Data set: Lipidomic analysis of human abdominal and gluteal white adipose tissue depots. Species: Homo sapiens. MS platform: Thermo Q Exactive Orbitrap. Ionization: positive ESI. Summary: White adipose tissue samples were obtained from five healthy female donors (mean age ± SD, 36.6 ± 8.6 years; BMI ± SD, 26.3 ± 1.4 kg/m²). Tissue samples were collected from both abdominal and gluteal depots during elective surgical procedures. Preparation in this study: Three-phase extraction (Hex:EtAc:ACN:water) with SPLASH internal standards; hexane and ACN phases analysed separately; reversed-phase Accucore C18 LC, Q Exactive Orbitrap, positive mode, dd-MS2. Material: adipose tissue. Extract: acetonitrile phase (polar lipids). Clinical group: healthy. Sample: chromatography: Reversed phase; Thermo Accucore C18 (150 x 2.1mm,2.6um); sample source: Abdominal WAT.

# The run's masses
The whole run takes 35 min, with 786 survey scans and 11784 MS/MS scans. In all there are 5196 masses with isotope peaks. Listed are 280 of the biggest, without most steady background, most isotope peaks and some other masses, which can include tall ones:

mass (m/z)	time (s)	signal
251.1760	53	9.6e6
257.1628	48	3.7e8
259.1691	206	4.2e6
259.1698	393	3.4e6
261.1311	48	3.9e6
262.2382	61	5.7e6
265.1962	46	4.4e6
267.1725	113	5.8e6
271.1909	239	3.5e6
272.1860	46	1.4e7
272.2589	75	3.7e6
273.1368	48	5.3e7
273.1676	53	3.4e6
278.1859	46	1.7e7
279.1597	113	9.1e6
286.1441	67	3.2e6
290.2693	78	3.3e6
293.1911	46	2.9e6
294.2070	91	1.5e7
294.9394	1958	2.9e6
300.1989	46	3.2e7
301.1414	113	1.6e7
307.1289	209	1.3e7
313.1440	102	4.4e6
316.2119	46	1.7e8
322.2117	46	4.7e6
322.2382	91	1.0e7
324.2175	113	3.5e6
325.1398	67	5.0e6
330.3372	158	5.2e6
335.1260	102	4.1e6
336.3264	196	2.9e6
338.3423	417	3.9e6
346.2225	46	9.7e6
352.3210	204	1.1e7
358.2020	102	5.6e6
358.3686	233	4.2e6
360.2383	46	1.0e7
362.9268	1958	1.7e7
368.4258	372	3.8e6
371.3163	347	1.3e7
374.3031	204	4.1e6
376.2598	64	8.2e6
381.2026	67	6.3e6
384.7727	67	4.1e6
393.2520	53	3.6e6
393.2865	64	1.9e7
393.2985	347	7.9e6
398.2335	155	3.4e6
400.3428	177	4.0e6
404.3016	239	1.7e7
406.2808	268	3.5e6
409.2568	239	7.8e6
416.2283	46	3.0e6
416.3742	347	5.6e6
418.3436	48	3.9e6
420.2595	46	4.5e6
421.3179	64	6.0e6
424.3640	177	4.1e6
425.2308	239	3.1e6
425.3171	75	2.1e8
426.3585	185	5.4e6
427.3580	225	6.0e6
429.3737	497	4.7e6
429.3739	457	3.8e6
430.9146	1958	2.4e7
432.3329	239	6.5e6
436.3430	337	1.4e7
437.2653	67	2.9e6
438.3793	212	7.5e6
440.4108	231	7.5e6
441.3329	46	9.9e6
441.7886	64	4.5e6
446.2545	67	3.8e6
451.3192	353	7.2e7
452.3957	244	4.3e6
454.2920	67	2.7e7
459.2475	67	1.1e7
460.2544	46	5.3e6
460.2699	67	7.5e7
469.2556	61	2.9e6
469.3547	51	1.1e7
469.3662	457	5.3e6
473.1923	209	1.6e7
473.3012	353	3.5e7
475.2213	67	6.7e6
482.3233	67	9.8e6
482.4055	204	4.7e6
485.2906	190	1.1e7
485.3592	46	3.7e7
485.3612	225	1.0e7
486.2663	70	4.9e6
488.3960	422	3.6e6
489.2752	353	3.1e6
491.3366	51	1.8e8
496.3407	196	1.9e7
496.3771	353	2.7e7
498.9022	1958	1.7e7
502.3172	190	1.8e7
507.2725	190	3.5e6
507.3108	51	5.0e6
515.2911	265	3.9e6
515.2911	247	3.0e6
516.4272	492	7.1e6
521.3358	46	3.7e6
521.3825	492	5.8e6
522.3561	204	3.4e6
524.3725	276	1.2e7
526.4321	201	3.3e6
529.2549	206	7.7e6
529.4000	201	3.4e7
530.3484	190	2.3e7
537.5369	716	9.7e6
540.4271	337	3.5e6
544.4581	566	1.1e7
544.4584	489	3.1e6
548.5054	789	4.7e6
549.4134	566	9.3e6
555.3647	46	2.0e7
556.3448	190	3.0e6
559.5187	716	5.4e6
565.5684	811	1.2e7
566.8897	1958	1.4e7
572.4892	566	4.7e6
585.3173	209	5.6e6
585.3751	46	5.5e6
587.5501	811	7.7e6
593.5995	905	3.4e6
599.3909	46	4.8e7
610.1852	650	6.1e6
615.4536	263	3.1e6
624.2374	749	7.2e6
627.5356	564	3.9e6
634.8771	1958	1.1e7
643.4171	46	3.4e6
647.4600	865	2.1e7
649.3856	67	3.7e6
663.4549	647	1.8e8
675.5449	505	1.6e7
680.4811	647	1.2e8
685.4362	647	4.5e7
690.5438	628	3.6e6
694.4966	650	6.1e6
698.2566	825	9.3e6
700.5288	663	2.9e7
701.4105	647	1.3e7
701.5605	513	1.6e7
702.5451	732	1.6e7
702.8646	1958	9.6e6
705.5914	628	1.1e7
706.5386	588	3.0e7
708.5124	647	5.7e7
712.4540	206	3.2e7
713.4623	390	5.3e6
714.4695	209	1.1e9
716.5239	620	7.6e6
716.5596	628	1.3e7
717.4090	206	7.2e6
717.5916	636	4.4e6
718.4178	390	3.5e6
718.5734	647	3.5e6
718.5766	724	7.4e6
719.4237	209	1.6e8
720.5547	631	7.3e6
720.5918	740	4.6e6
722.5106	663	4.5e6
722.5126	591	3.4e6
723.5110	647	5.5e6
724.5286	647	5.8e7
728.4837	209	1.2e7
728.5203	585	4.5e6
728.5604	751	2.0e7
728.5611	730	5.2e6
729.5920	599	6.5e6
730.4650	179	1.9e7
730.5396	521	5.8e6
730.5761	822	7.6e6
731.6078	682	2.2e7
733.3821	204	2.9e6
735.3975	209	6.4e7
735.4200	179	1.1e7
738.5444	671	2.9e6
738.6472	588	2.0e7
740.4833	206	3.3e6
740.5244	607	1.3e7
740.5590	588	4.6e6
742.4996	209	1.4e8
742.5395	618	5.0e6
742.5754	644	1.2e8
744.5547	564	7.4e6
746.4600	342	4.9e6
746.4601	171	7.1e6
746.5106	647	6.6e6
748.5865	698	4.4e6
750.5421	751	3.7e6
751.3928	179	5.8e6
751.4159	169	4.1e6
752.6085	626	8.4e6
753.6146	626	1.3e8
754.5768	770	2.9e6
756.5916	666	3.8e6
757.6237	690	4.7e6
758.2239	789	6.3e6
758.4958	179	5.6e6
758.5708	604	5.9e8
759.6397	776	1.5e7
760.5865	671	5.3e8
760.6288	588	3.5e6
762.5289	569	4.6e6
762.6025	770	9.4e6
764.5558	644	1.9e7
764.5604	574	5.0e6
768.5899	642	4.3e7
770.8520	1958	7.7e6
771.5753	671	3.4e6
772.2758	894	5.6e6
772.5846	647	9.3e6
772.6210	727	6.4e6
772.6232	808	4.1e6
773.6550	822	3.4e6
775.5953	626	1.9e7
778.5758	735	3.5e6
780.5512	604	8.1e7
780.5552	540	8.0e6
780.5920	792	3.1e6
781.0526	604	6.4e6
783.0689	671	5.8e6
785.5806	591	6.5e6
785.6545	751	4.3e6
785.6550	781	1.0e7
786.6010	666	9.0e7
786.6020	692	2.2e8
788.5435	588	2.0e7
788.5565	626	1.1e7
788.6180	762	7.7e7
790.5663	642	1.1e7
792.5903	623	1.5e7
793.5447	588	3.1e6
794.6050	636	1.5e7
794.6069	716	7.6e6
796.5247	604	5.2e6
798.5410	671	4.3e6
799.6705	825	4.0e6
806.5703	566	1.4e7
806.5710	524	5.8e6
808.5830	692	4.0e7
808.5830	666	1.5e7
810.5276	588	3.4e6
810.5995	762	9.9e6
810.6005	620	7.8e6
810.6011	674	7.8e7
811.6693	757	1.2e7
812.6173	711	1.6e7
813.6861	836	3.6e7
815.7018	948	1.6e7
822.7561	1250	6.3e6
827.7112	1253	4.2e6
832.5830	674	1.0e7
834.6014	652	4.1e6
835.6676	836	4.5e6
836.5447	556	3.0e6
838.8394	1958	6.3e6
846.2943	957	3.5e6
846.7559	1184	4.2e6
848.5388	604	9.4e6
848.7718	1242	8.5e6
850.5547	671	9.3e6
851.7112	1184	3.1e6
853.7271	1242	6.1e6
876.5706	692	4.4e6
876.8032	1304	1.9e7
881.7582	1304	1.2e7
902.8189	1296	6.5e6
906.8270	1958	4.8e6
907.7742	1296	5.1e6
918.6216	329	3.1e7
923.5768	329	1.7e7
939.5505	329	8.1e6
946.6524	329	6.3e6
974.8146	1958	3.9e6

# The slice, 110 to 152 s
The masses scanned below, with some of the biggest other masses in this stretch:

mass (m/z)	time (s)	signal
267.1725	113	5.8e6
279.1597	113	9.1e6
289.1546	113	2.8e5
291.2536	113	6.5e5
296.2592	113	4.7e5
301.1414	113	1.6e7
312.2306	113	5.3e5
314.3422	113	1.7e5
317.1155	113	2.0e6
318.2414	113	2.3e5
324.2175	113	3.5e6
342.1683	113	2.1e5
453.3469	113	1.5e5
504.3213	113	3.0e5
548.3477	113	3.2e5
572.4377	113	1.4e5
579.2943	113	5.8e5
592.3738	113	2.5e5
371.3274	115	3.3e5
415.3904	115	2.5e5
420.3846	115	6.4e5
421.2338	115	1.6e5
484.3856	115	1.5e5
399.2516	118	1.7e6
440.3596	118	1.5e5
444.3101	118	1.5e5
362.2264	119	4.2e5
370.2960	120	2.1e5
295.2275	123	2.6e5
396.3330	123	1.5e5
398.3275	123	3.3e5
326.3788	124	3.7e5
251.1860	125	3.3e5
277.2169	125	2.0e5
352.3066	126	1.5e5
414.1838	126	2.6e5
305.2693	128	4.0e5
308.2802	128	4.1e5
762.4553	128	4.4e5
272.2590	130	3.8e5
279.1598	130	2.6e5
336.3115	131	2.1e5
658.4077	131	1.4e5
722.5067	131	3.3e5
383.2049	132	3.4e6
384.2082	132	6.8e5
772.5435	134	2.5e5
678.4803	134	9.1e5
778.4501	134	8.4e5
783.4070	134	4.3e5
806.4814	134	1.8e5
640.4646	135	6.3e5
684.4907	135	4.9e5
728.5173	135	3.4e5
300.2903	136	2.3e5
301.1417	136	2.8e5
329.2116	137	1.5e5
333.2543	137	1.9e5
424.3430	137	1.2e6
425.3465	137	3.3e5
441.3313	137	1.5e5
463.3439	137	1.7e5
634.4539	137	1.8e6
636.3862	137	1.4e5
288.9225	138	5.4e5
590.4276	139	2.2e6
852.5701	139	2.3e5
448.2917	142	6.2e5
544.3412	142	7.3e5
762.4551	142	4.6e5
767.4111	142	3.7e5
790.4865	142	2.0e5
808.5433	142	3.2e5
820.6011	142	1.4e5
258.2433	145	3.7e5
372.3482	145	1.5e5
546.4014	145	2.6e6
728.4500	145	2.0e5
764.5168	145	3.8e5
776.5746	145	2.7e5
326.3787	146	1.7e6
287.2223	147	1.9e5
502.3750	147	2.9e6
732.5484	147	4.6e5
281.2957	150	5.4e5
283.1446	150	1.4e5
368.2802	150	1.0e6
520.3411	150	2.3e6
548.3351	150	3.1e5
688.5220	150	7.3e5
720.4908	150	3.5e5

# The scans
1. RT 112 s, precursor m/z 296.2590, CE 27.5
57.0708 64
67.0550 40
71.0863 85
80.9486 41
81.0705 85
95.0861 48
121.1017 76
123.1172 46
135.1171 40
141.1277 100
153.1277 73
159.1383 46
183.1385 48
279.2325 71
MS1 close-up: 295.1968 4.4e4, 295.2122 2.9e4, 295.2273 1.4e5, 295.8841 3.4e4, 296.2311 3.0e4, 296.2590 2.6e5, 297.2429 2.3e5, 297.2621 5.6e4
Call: The ion is C18H34NO2+. Confidence 1.00.
Assigned peaks: 279.2325 = C18H31O2+ loss of NH3 | 183.1385 = C11H19O2+ loss of C7H15N | 159.1383 = C9H19O2+ loss of C9H15N | 153.1277 = C10H17O+ loss of C8H17NO | 141.1277 = C9H17O+ loss of C9H17NO | 135.1171 = C10H15+ loss of C8H19NO2 | 123.1172 = C9H15+ loss of C9H19NO2 | 121.1017 = C9H13+ loss of C9H21NO2 | 95.0861 = C7H11+ | 81.0705 = C6H9+ | 71.0863 = C5H11+ | 67.0550 = C5H7+ | 57.0708 = C4H9+

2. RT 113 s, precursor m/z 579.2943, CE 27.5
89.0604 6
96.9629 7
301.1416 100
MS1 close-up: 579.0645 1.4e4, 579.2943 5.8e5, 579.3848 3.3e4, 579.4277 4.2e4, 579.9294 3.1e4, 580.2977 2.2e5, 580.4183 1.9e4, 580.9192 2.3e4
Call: The ion is C32H44NaO8+. Confidence 0.91.
Assigned peaks: 301.1416 = C16H22NaO4+

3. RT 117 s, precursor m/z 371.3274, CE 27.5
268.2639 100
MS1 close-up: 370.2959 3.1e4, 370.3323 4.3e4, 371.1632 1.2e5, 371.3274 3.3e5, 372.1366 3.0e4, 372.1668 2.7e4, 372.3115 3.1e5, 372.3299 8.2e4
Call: The ion is C21H43N2O3+. Confidence 1.00.
Assigned peaks: 268.2639 = C17H34NO+ loss of C4H9NO2

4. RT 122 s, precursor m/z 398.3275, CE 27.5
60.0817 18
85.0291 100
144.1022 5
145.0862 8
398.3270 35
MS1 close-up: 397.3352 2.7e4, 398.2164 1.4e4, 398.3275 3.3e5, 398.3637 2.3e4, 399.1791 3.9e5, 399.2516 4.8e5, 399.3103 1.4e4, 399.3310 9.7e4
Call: Fragments are those of a acylcarnitine. Mass fits CAR 16:1, C23H43NO4, as [M+H]+.
Assigned peaks: 398.3270 = C23H44NO4+ (precursor) | 145.0862 = C7H13O3+ | 144.1022 = C7H14NO2+ | 85.0291 = C4H5O2+ | 60.0817 = C3H10N+

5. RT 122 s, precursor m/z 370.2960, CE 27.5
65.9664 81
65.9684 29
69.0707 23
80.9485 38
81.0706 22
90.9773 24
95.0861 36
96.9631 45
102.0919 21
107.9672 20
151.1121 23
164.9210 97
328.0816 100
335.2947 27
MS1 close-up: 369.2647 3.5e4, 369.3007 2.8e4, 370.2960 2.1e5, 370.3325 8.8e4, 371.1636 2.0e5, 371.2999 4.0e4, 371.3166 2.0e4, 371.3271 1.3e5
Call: Tentative composition C21H40NO4+. Some main peaks are unassigned, so the spectrum may be mixed.

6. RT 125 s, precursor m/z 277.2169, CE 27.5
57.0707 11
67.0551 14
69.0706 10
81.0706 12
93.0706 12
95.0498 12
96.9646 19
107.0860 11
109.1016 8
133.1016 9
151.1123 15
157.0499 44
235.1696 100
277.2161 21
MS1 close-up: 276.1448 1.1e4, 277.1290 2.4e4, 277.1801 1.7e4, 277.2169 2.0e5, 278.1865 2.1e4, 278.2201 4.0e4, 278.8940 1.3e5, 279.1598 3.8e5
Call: The ion is C18H29O2+. Confidence 1.00.
Assigned peaks: 277.2161 = C18H29O2+ (precursor) | 235.1696 = C15H23O2+ loss of C3H6 | 151.1123 = C10H15O+ loss of C8H14O | 133.1016 = C10H13+ loss of C8H16O2 | 109.1016 = C8H13+ loss of C10H16O2 | 107.0860 = C8H11+ loss of C10H18O2 | 95.0498 = C6H7O+ loss of C12H22O | 93.0706 = C7H9+ loss of C11H20O2 | 81.0706 = C6H9+ loss of C12H20O2 | 69.0706 = C5H9+ | 67.0551 = C5H7+ | 57.0707 = C4H9+

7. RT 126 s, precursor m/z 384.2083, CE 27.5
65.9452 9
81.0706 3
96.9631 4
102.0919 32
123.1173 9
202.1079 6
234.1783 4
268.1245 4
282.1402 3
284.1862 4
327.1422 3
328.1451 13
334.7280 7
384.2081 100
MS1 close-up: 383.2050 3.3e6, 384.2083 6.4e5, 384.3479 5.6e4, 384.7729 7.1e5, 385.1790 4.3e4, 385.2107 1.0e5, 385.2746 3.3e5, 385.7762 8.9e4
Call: The ion is C18H32NaO7+. What was isolated is the M+1 isotope of that ion.

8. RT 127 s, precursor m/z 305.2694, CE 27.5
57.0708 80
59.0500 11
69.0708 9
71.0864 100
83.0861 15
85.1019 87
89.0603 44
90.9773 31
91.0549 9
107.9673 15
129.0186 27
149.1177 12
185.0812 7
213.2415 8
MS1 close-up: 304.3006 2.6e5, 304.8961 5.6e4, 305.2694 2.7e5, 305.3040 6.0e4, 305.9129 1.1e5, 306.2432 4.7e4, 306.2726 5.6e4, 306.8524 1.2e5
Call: Likely formula C17H36O4 ([M+H]+, ion C17H37O4+). Confidence 0.94. Class: Organooxygen compounds.
Assigned peaks: 149.1177 = C7H17O3+ loss of C10H20O | 91.0549 = C7H7+ | 85.1019 = C6H13+ | 83.0861 = C6H11+ | 71.0864 = C5H11+ | 69.0708 = C5H9+ | 59.0500 = C3H7O+ | 57.0708 = C4H9+

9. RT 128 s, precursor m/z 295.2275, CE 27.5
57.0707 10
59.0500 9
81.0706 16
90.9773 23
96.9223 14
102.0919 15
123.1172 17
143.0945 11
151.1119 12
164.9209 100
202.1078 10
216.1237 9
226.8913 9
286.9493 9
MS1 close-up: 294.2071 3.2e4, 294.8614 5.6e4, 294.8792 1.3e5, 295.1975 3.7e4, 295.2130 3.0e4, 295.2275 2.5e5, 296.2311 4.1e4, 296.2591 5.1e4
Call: Tentative composition C18H31O3+. Some main peaks are unassigned, so the spectrum may be mixed. The spectrum may be mixed.

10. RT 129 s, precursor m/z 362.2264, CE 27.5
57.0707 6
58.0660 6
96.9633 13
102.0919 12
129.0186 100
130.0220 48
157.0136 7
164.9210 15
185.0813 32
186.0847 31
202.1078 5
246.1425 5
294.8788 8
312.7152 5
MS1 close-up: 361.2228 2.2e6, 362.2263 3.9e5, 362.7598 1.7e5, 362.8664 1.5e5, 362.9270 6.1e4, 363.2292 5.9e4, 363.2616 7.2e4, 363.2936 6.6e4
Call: Likely Tributyl citrate, CCCCOC(=O)CC(O)(CC(=O)OCCCC)C(=O)OCCCC (C18H32O7, [M+H]+). Confidence 0.77. Class: Carboxylic acids and derivatives. What was isolated is the M+1 isotope of that ion.

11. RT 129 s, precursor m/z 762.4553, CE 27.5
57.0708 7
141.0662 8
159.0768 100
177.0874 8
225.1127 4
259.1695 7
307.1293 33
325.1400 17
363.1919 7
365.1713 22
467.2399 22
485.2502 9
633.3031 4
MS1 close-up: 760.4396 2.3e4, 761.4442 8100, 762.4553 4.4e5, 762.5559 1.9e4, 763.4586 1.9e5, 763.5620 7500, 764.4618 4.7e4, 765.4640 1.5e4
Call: Fragments with one fitting formula: 159.0768 C6H11N2O3+, 141.0662 C6H9N2O2+.

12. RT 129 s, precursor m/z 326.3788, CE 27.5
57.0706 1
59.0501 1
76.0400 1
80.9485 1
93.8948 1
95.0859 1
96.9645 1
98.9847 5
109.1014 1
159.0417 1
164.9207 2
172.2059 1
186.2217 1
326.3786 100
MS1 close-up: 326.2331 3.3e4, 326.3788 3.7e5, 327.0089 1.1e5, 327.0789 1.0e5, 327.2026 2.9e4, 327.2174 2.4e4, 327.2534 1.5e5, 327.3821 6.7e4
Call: Tentative composition C22H48N+.

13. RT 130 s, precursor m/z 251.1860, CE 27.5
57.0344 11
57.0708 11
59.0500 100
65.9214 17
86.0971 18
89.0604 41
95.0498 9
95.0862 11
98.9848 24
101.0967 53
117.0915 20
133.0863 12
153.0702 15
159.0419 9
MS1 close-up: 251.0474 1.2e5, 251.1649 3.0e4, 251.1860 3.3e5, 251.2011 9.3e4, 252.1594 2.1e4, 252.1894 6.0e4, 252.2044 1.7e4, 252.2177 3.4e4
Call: Fragments with one fitting formula: 133.0863 C6H13O3+, 117.0915 C6H13O2+, 101.0967 C6H13O+, 89.0604 C4H9O2+, 86.0971 C5H12N+. Commonly read as 89.0604 (polyethylene glycol unit), 86.0971 (leucine or isoleucine immonium), though other structures fit.

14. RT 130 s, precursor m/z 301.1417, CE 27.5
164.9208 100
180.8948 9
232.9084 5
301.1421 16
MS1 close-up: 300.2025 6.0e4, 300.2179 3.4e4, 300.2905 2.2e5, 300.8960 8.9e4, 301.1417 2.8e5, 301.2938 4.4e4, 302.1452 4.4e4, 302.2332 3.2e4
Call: The ion is C16H22NaO4+. This ion alone may not settle the call. Some main peaks are unassigned, so the spectrum may be mixed.

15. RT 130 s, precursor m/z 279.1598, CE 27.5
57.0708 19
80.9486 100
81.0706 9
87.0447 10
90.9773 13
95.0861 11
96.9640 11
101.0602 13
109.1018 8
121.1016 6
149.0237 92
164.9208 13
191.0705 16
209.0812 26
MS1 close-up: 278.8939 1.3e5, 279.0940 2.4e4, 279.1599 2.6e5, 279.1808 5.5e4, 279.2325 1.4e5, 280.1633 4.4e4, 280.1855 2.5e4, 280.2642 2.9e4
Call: Likely formula C16H22O4 ([M+H]+, ion C16H23O4+). Confidence 0.93. Class: Benzene and substituted derivatives. The spectrum may be mixed.
Assigned peaks: 209.0812 = C11H13O4+ loss of C5H10 | 191.0705 = C11H11O3+ loss of C5H12O | 149.0237 = C8H5O3+ loss of C8H18O | 121.1016 = C9H13+ loss of C7H10O4 | 109.1018 = C8H13+ loss of C8H10O4 | 101.0602 = C5H9O2+ loss of C11H14O2 | 95.0861 = C7H11+ loss of C9H12O4 | 87.0447 = C4H7O2+ loss of C12H16O2 | 81.0706 = C6H9+ loss of C10H14O4 | 57.0708 = C4H9+
Possible structures for C16H22O4 [M+H]+ (probability): 2-O-pentan-2-yl 1-O-propyl benzene-1,2-dicarboxylate, CCCOC(=O)c1ccccc1C(=O)OC(C)CCC (0.05) | Dibutyl phthalate, CCCCOC(=O)c1ccccc1C(=O)OCCCC (0.04) | Diisobutyl phthalate, CC(C)COC(=O)c1ccccc1C(=O)OCC(C)C (0.03) | not listed (0.88)

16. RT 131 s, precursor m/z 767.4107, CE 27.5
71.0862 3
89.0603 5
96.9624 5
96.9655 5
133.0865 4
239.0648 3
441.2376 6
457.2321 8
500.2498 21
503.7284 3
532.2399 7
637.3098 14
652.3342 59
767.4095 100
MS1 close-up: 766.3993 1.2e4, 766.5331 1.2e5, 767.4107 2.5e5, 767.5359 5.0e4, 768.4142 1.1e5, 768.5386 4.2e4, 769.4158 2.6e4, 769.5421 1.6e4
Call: Fragments with one fitting formula: 133.0865 C6H13O3+, 89.0603 C4H9O2+.

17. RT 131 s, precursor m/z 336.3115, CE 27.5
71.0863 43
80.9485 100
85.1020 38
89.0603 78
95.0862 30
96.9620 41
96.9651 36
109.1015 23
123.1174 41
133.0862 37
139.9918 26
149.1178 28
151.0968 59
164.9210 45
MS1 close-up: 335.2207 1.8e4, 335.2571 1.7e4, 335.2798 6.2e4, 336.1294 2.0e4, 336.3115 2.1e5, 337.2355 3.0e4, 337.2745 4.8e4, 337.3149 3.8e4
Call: The ion is C18H42NO4+. Confidence 0.98. Class: Organooxygen compounds.
Assigned peaks: 151.0968 = C6H15O4+ loss of C12H27N | 149.1178 = C7H17O3+ loss of C11H25NO | 123.1174 = C9H15+ | 109.1015 = C8H13+ | 95.0862 = C7H11+ | 85.1020 = C6H13+ | 71.0863 = C5H11+

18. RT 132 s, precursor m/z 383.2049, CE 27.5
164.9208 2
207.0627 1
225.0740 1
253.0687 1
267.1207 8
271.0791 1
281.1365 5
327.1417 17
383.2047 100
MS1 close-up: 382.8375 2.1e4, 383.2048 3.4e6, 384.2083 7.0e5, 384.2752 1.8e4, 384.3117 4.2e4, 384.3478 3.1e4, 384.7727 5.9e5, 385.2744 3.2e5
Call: Likely Tributyl citrate, CCCCOC(=O)CC(O)(CC(=O)OCCCC)C(=O)OCCCC (C18H32O7, [M+Na]+). Confidence 0.88. Class: Carboxylic acids and derivatives.
Assigned peaks: 383.2047 = C18H32NaO7+ (precursor) | 327.1417 = C14H24NaO7+ loss of C4H8 | 281.1365 = C13H22NaO5+ loss of C5H10O2 | 271.0791 = C10H16NaO7+ loss of C8H16 | 267.1207 = C12H20NaO5+ loss of C6H12O2 | 253.0687 = C10H14NaO6+ loss of C8H18O | 225.0740 = C9H14NaO5+ loss of C9H18O2 | 207.0627 = C9H12NaO4+ loss of C9H20O3
Possible structures for C18H32O7 [M+Na]+ (probability): Tributyl citrate, CCCCOC(=O)CC(O)(CC(=O)OCCCC)C(=O)OCCCC (0.88) | tris(2-methylpropyl) 2-hydroxypropane-1,2,3-tricarboxylate, CC(C)COC(=O)CC(O)(CC(=O)OCC(C)C)C(=O)OCC(C)C (0.06) | not listed (0.06)

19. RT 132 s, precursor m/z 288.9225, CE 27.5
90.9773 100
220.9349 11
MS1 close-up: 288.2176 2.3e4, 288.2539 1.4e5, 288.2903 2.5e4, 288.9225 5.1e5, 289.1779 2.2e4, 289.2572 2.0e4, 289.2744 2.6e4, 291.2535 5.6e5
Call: Reads as inorganic or metal-containing ion. A better scan would help confirm this. Confidence 0.78.

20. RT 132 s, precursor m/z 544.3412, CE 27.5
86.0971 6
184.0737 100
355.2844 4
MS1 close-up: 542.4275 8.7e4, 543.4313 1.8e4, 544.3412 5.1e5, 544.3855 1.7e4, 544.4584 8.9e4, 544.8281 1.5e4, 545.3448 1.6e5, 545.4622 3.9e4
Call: Probably LPC 20:4, C28H50NO7P, as [M+H]+. Confidence 0.79.
Assigned peaks: 355.2844 = C21H39O4+ loss of C7H12NO3P | 184.0737 = C5H15NO4P+ | 86.0971 = C5H12N+

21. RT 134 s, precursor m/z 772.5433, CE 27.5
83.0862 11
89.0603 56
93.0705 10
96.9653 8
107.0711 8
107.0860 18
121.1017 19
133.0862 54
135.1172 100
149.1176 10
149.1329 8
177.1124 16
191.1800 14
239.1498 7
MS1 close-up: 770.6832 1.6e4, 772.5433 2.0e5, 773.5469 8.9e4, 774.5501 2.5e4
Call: Tentative composition C38H78NO14+. The call may need more than this one scan. Confidence 0.80.
Assigned peaks: 239.1498 = C10H23O6+ | 191.1800 = C14H23+ | 177.1124 = C8H17O4+ | 149.1329 = C11H17+ | 149.1176 = C7H17O3+ | 135.1172 = C10H15+ | 133.0862 = C6H13O3+ | 121.1017 = C9H13+ | 107.0860 = C8H11+ | 107.0711 = C4H11O3+ | 93.0705 = C7H9+ | 89.0603 = C4H9O2+ | 83.0862 = C6H11+

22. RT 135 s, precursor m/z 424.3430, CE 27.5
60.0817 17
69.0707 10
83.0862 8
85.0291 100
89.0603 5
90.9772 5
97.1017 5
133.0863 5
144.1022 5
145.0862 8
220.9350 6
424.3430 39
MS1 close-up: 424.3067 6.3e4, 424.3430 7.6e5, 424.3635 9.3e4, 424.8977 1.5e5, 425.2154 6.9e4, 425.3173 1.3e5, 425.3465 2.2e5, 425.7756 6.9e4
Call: The ion is C25H46NO4+. Confidence 1.00. Class: Fatty Acyls.
Assigned peaks: 424.3430 = C25H46NO4+ (precursor) | 145.0862 = C7H13O3+ | 144.1022 = C7H14NO2+ | 97.1017 = C7H13+ | 85.0291 = C4H5O2+ | 83.0862 = C6H11+ | 69.0707 = C5H9+ | 60.0817 = C3H10N+

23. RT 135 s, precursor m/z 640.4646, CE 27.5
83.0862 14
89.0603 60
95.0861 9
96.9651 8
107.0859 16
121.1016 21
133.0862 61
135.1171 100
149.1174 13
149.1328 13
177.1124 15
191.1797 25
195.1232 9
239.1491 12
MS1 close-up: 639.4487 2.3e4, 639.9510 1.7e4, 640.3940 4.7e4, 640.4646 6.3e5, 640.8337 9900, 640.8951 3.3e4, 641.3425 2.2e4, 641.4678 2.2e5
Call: Tentative composition C32H66NO11+. The call may need more than this one scan. Confidence 0.79.
Assigned peaks: 239.1491 = C10H23O6+ | 195.1232 = C8H19O5+ | 191.1797 = C14H23+ | 177.1124 = C8H17O4+ | 149.1328 = C11H17+ | 149.1174 = C7H17O3+ | 135.1171 = C10H15+ | 133.0862 = C6H13O3+ | 121.1016 = C9H13+ | 107.0859 = C8H11+ | 95.0861 = C7H11+ | 89.0603 = C4H9O2+ | 83.0862 = C6H11+

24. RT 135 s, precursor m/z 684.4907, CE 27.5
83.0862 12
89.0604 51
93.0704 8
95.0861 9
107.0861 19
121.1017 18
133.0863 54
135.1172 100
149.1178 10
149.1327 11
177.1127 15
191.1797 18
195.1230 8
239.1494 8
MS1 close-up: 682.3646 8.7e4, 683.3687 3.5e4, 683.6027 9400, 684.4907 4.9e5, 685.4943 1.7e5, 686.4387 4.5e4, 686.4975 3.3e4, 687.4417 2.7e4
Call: Likely formula C34H66O12 ([M+NH4]+, ion C34H70NO12+). Confidence 0.70.
Assigned peaks: 239.1494 = C10H23O6+ | 195.1230 = C8H19O5+ | 191.1797 = C14H23+ | 177.1127 = C8H17O4+ | 149.1327 = C11H17+ | 149.1178 = C7H17O3+ | 135.1172 = C10H15+ | 133.0863 = C6H13O3+ | 121.1017 = C9H13+ | 107.0861 = C8H11+ | 95.0861 = C7H11+ | 93.0704 = C7H9+ | 89.0604 = C4H9O2+ | 83.0862 = C6H11+
Possible structures for C34H66O12 [M+NH4]+ (probability): CC(C)CC(C)(C#CC(C)(CC(C)C)OCCOCCOCCOCCOCCO)OCCOCCOCCOCCOCCO (0.35) | not listed (0.65)

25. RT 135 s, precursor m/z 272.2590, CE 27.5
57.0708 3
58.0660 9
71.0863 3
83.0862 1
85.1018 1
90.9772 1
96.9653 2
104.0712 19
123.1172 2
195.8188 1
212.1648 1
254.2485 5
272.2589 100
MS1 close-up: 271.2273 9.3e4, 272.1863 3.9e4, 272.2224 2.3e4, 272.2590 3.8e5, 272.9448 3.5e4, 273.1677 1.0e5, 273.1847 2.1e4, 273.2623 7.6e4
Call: Likely 2-(Dodecyldimethylammonio)acetate, CCCCCCCCCCCC[N+](C)(C)CC(=O)[O-] or a close isomer (C16H33NO2, [M+H]+). Confidence 0.71.
Assigned peaks: 272.2589 = C16H34NO2+ (precursor) | 254.2485 = C16H32NO+ loss of H2O | 123.1172 = C9H15+ | 104.0712 = C4H10NO2+ loss of C12H24 | 85.1018 = C6H13+ loss of C10H21NO2 | 83.0862 = C6H11+ loss of C10H23NO2 | 71.0863 = C5H11+ | 58.0660 = C3H8N+ | 57.0708 = C4H9+

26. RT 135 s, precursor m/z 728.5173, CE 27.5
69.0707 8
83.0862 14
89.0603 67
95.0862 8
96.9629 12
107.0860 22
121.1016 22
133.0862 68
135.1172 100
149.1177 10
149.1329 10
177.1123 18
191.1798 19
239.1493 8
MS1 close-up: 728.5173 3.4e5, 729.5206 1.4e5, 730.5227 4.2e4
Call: Tentative composition C36H74NO13+. The call may need more than this one scan. Confidence 0.81.
Assigned peaks: 239.1493 = C10H23O6+ | 191.1798 = C14H23+ | 177.1123 = C8H17O4+ | 149.1329 = C11H17+ | 149.1177 = C7H17O3+ | 135.1172 = C10H15+ | 133.0862 = C6H13O3+ | 121.1016 = C9H13+ | 107.0860 = C8H11+ | 95.0862 = C7H11+ | 89.0603 = C4H9O2+ | 83.0862 = C6H11+ | 69.0707 = C5H9+
Possible structures for C36H70O13 [M+NH4]+ (probability): CCCCCCCCCC(=O)OCCOCCOCCOCCOCCOCCOCCOCCOCCOCCOC(=O)CCCCC (0.12) | CCCCC(CC)C(=O)OCCOCCOCCOCCOCCOCCOCCOCCOCCOCCOC(=O)C(CC)CCCC (0.08) | CCCCCCCC(=O)OCCOCCOCCOCCOCCOCCOCCOCCOCCOCCOC(=O)C(CC)CCCC (0.04) | not listed (0.76)

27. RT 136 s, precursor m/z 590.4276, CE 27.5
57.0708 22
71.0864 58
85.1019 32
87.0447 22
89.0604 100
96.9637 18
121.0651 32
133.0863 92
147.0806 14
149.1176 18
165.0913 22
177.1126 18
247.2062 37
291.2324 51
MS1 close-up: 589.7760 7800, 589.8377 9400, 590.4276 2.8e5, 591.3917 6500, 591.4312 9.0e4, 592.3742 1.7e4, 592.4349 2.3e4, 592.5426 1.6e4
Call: Tentatively CCCCCCCCCc1ccc(OCCOCCOCCOCCOCCOCCOCCOCCO)cc1 or a related isomer (C31H56O9, [M+NH4]+). Confidence 0.53. Class: Phenol ethers.
Assigned peaks: 291.2324 = C19H31O2+ | 247.2062 = C17H27O+ | 165.0913 = C10H13O2+ | 149.1176 = C7H17O3+ | 147.0806 = C10H11O+ | 121.0651 = C8H9O+ | 87.0447 = C4H7O2+ | 85.1019 = C6H13+ | 71.0864 = C5H11+ | 57.0708 = C4H9+
Possible structures for C31H56O9 [M+NH4]+ (probability): CCCCCCCCCc1ccc(OCCOCCOCCOCCOCCOCCOCCOCCO)cc1 (0.42) | CCCCCCC(C)(C)c1ccc(OCCOCCOCCOCCOCCOCCOCCOCCO)cc1 (0.07) | CCC(C)CCC(CC)c1ccc(OCCOCCOCCOCCOCCOCCOCCOCCO)cc1 (0.03) | not listed (0.48)

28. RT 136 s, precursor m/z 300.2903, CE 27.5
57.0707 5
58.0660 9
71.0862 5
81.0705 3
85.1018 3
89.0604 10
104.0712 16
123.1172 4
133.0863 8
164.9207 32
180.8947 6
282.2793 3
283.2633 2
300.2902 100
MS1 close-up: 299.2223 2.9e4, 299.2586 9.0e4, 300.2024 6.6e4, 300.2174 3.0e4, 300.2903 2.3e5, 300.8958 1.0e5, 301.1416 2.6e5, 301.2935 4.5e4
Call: The ion is C18H38NO2+. Confidence 0.99.
Assigned peaks: 300.2902 = C18H38NO2+ (precursor) | 283.2633 = C18H35O2+ loss of NH3 | 282.2793 = C18H36NO+ loss of H2O | 123.1172 = C9H15+ | 104.0712 = C4H10NO2+ loss of C14H28 | 85.1018 = C6H13+ | 81.0705 = C6H9+ | 71.0862 = C5H11+ | 58.0660 = C3H8N+ | 57.0707 = C4H9+

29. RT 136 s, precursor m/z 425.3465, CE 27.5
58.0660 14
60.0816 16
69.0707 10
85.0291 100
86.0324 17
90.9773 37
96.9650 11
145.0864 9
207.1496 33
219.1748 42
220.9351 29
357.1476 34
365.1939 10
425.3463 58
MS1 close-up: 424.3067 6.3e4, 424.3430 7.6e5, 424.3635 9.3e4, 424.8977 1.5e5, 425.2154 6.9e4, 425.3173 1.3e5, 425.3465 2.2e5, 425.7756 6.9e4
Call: The ion is C25H46NO4+. Confidence 0.98. Class: Fatty Acyls. What was isolated is the M+1 isotope of that ion. The spectrum may be mixed.

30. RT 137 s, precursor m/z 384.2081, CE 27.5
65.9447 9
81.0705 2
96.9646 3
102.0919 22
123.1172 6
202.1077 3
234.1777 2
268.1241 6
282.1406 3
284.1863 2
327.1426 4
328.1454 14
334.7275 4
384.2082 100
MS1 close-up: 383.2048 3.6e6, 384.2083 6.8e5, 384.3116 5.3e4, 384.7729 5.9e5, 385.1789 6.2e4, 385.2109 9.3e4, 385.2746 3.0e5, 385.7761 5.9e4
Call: The ion is C18H32NaO7+. What was isolated is the M+1 isotope of that ion.

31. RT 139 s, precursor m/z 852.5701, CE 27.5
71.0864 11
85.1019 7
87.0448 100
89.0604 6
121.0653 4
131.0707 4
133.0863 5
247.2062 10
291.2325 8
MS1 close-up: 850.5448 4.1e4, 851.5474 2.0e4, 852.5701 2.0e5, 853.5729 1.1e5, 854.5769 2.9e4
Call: Likely formula C43H78O15 ([M+NH4]+, ion C43H82NO15+). Confidence 0.97.
Assigned peaks: 291.2325 = C19H31O2+ | 247.2062 = C17H27O+ | 133.0863 = C6H13O3+ | 131.0707 = C6H11O3+ | 121.0653 = C8H9O+ | 89.0604 = C4H9O2+ | 87.0448 = C4H7O2+ | 85.1019 = C6H13+ | 71.0864 = C5H11+
Possible structures for C43H78O15 [M+NH4]+ (probability): CCCCCCCCCc1ccc(OCCOCCOCCOCCOCCOCCOCCOCCOCCOCCOCCOCCOCCOC(C)=O)cc1 (in silico) (0.19) | CCCCCCCCCc1ccc(OCCOCCOCCOCCOCCOCCOCCOCCOCCOCCOCCOCCOCCC(=O)OC)cc1 (0.03) | not listed (0.78)

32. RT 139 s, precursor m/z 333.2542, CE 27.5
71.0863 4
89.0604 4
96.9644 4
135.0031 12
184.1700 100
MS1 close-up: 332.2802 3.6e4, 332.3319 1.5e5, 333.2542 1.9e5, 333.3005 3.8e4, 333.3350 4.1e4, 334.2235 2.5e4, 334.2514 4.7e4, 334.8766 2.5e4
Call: Formula candidates: C20H33N2O2+ 0.84. Top candidate: [M+H]+ of C20H32N2O2. If C20H33N2O2+: assigned product ions: 184.1700 C11H22NO+, 71.0863 C5H11+.

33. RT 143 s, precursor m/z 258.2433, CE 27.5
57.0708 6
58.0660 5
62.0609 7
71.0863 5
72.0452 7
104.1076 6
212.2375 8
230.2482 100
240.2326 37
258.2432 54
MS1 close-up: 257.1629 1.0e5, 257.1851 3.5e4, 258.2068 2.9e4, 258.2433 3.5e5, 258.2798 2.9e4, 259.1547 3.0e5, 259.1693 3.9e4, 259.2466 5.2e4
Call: Likely formula C15H31NO2 ([M+H]+, ion C15H32NO2+). Confidence 0.92. Class: Carboxylic acids and derivatives.
Assigned peaks: 258.2432 = C15H32NO2+ (precursor) | 240.2326 = C15H30NO+ loss of H2O | 230.2482 = C14H32NO+ loss of CO | 212.2375 = C14H30N+ loss of CH2O2 | 104.1076 = C5H14NO+ loss of C10H18O | 72.0452 = C3H6NO+ loss of C12H26O | 71.0863 = C5H11+ loss of C10H21NO2 | 62.0609 = C2H8NO+ loss of C13H24O | 58.0660 = C3H8N+ | 57.0708 = C4H9+
Possible structures for C15H31NO2 [M+H]+ (probability): CCCCCCCCCCCCN(C=O)CCO (in silico) (0.20) | not listed (0.80)

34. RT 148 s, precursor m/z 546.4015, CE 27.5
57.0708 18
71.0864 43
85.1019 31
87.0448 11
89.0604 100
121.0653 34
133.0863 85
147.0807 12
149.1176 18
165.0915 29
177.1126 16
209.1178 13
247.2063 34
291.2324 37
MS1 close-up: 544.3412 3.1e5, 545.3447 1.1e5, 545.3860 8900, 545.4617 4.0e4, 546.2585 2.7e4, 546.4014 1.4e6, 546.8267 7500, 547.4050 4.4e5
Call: Likely formula C29H52O8 ([M+NH4]+, ion C29H56NO8+). Confidence 0.97. Class: Phenol ethers.
Assigned peaks: 291.2324 = C19H31O2+ | 247.2063 = C17H27O+ | 209.1178 = C12H17O3+ | 165.0915 = C10H13O2+ | 149.1176 = C7H17O3+ | 147.0807 = C10H11O+ | 121.0653 = C8H9O+ | 87.0448 = C4H7O2+ | 85.1019 = C6H13+ | 71.0864 = C5H11+ | 57.0708 = C4H9+
Possible structures for C29H52O8 [M+NH4]+ (probability): CCCCCCCCCc1ccc(OCCOCCOCCOCCOCCOCCOCCO)cc1 (0.49) | CCCCCCC(C)(C)c1ccc(OCCOCCOCCOCCOCCOCCOCCO)cc1 (0.06) | CCC(C)CCC(CC)c1ccc(OCCOCCOCCOCCOCCOCCOCCO)cc1 (0.05) | CC(C)CCCCCCc1ccc(OCCOCCOCCOCCOCCOCCOCCO)cc1 (0.03) | not listed (0.37)

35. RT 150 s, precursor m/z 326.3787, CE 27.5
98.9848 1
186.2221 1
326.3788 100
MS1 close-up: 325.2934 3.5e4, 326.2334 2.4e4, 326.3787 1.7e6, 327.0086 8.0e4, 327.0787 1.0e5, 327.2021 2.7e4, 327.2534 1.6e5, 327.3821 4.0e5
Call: Didecyl-dimethylammonium, CCCCCCCCCC[N+](C)(C)CCCCCCCCCC or a close isomer (C22H48N, [M]+). Confidence 0.94. Class: Organonitrogen compounds.
Assigned peaks: 326.3788 = C22H48N+ (precursor) | 186.2221 = C12H28N+ loss of C10H20

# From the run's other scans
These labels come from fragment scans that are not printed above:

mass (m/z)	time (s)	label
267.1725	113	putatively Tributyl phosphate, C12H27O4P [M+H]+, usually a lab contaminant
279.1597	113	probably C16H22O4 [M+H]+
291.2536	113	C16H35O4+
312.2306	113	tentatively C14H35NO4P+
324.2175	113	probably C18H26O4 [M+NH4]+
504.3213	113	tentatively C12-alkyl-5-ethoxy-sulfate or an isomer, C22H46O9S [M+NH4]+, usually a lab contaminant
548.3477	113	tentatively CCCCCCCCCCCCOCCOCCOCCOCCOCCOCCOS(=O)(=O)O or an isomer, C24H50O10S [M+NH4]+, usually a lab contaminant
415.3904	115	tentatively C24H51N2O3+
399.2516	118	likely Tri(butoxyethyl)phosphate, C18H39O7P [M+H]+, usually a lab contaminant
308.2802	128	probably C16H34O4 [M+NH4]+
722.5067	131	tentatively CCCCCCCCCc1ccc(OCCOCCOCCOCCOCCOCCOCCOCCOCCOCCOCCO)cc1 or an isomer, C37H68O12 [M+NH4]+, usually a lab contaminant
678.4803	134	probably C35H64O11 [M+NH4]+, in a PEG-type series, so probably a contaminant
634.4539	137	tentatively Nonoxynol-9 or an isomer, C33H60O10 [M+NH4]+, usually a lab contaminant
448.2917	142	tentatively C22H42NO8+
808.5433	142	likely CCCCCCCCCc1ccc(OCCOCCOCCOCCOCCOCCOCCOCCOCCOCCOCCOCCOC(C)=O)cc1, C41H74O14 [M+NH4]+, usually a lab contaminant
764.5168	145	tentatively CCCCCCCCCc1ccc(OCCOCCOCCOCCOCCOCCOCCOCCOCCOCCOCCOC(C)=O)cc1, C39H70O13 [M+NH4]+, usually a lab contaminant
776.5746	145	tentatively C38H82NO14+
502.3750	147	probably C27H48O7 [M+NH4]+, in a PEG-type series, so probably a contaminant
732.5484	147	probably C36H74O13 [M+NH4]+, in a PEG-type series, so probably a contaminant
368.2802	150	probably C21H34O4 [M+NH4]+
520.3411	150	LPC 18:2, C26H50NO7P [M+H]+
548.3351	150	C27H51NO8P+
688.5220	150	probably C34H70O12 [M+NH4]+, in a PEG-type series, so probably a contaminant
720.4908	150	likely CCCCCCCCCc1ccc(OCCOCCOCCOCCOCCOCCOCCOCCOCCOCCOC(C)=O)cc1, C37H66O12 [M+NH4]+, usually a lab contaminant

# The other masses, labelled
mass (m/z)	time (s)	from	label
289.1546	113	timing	probably [M+Na]+ of the molecule that gives 267.1725 (putatively Tributyl phosphate), usually a lab contaminant
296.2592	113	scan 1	C18H34NO2+
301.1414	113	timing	probably [M+Na]+ of the molecule that gives 279.1597 (C16H22O4)
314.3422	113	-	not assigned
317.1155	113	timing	probably [M+K]+ of the molecule that gives 279.1597 (C16H22O4)
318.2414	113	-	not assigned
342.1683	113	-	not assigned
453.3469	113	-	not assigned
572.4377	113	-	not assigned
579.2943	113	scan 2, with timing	probably [2M+Na]+ of the molecule that gives 279.1597 (C16H22O4)
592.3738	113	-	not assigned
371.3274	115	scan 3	C21H43N2O3+
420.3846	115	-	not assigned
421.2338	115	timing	probably [M+Na]+ of the molecule that gives 399.2516 (likely Tri(butoxyethyl)phosphate), usually a lab contaminant
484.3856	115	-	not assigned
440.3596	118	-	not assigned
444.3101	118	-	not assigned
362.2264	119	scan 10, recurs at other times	perhaps an isotope peak of C18H33O7+ (perhaps background, or a peak's tail)
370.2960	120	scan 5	tentatively C21H40NO4+ (the spectrum may be mixed)
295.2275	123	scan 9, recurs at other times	tentatively C18H31O3+ (the spectrum may be mixed) (perhaps background, or a peak's tail)
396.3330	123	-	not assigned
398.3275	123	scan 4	CAR 16:1, C23H43NO4 [M+H]+
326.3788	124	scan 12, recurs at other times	tentatively C22H48N+ (perhaps background, or a peak's tail)
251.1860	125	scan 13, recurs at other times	not assigned (perhaps background, or a peak's tail)
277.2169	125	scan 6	C18H29O2+
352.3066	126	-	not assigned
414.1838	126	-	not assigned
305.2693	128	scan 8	probably C17H36O4 [M+H]+
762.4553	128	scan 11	not assigned
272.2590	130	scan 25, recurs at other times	likely 2-(Dodecyldimethylammonio)acetate or an isomer, C16H33NO2 [M+H]+, usually a lab contaminant (perhaps background, or a peak's tail)
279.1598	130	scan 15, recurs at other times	probably C16H22O4 [M+H]+ (the spectrum may be mixed) (perhaps background, or a peak's tail)
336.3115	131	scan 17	C18H42NO4+
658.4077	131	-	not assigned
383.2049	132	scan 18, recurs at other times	likely Tributyl citrate, C18H32O7 [M+Na]+, usually a lab contaminant (perhaps background, or a peak's tail)
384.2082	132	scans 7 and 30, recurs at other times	perhaps an isotope peak of C18H32NaO7+ (perhaps background, or a peak's tail)
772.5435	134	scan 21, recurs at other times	tentatively C38H78NO14+ (perhaps background, or a peak's tail)
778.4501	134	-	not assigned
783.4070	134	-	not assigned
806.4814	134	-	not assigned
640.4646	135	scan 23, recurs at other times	tentatively C32H66NO11+ (perhaps background, or a peak's tail)
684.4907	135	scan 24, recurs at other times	probably C34H66O12 [M+NH4]+ (perhaps background, or a peak's tail)
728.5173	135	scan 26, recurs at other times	tentatively C36H74NO13+ (perhaps background, or a peak's tail)
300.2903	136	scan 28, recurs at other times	C18H38NO2+ (perhaps background, or a peak's tail)
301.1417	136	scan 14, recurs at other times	probably C16H22NaO4+ (the spectrum may be mixed) (perhaps background, or a peak's tail)
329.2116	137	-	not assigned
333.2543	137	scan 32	not assigned
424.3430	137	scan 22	C25H46NO4+
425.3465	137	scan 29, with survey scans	probably an isotope peak of 424.3430
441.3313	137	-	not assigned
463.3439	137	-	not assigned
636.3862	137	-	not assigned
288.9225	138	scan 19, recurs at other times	probably an inorganic or metal-containing ion (perhaps background, or a peak's tail)
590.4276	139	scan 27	tentatively CCCCCCCCCc1ccc(OCCOCCOCCOCCOCCOCCOCCOCCO)cc1 or an isomer, C31H56O9 [M+NH4]+, usually a lab contaminant
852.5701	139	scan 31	probably C43H78O15 [M+NH4]+
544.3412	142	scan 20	likely LPC 20:4, C28H50NO7P [M+H]+
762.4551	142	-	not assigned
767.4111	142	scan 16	not assigned
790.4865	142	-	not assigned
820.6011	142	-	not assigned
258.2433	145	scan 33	probably C15H31NO2 [M+H]+
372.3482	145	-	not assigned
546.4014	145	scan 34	probably C29H52O8 [M+NH4]+, in a PEG-type series, so probably a contaminant
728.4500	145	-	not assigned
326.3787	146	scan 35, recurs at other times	Didecyl-dimethylammonium or an isomer, C22H48N [M]+, usually a lab contaminant (perhaps background, or a peak's tail)
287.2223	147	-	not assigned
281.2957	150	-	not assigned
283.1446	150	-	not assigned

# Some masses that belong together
- At 113 s, 2 masses probably come from one molecule, putatively Tributyl phosphate (C12H27O4P), usually a lab contaminant: 267.1725 [M+H]+ and 289.1546 [M+Na]+.
- At 113 s, 4 masses probably come from one molecule, C16H22O4: 279.1597 [M+H]+, 301.1414 [M+Na]+, 317.1155 [M+K]+ and 579.2943 [2M+Na]+.
- At 118 s, 2 masses probably come from one molecule, likely Tri(butoxyethyl)phosphate (C18H39O7P), usually a lab contaminant: 399.2516 [M+H]+ and 421.2338 [M+Na]+.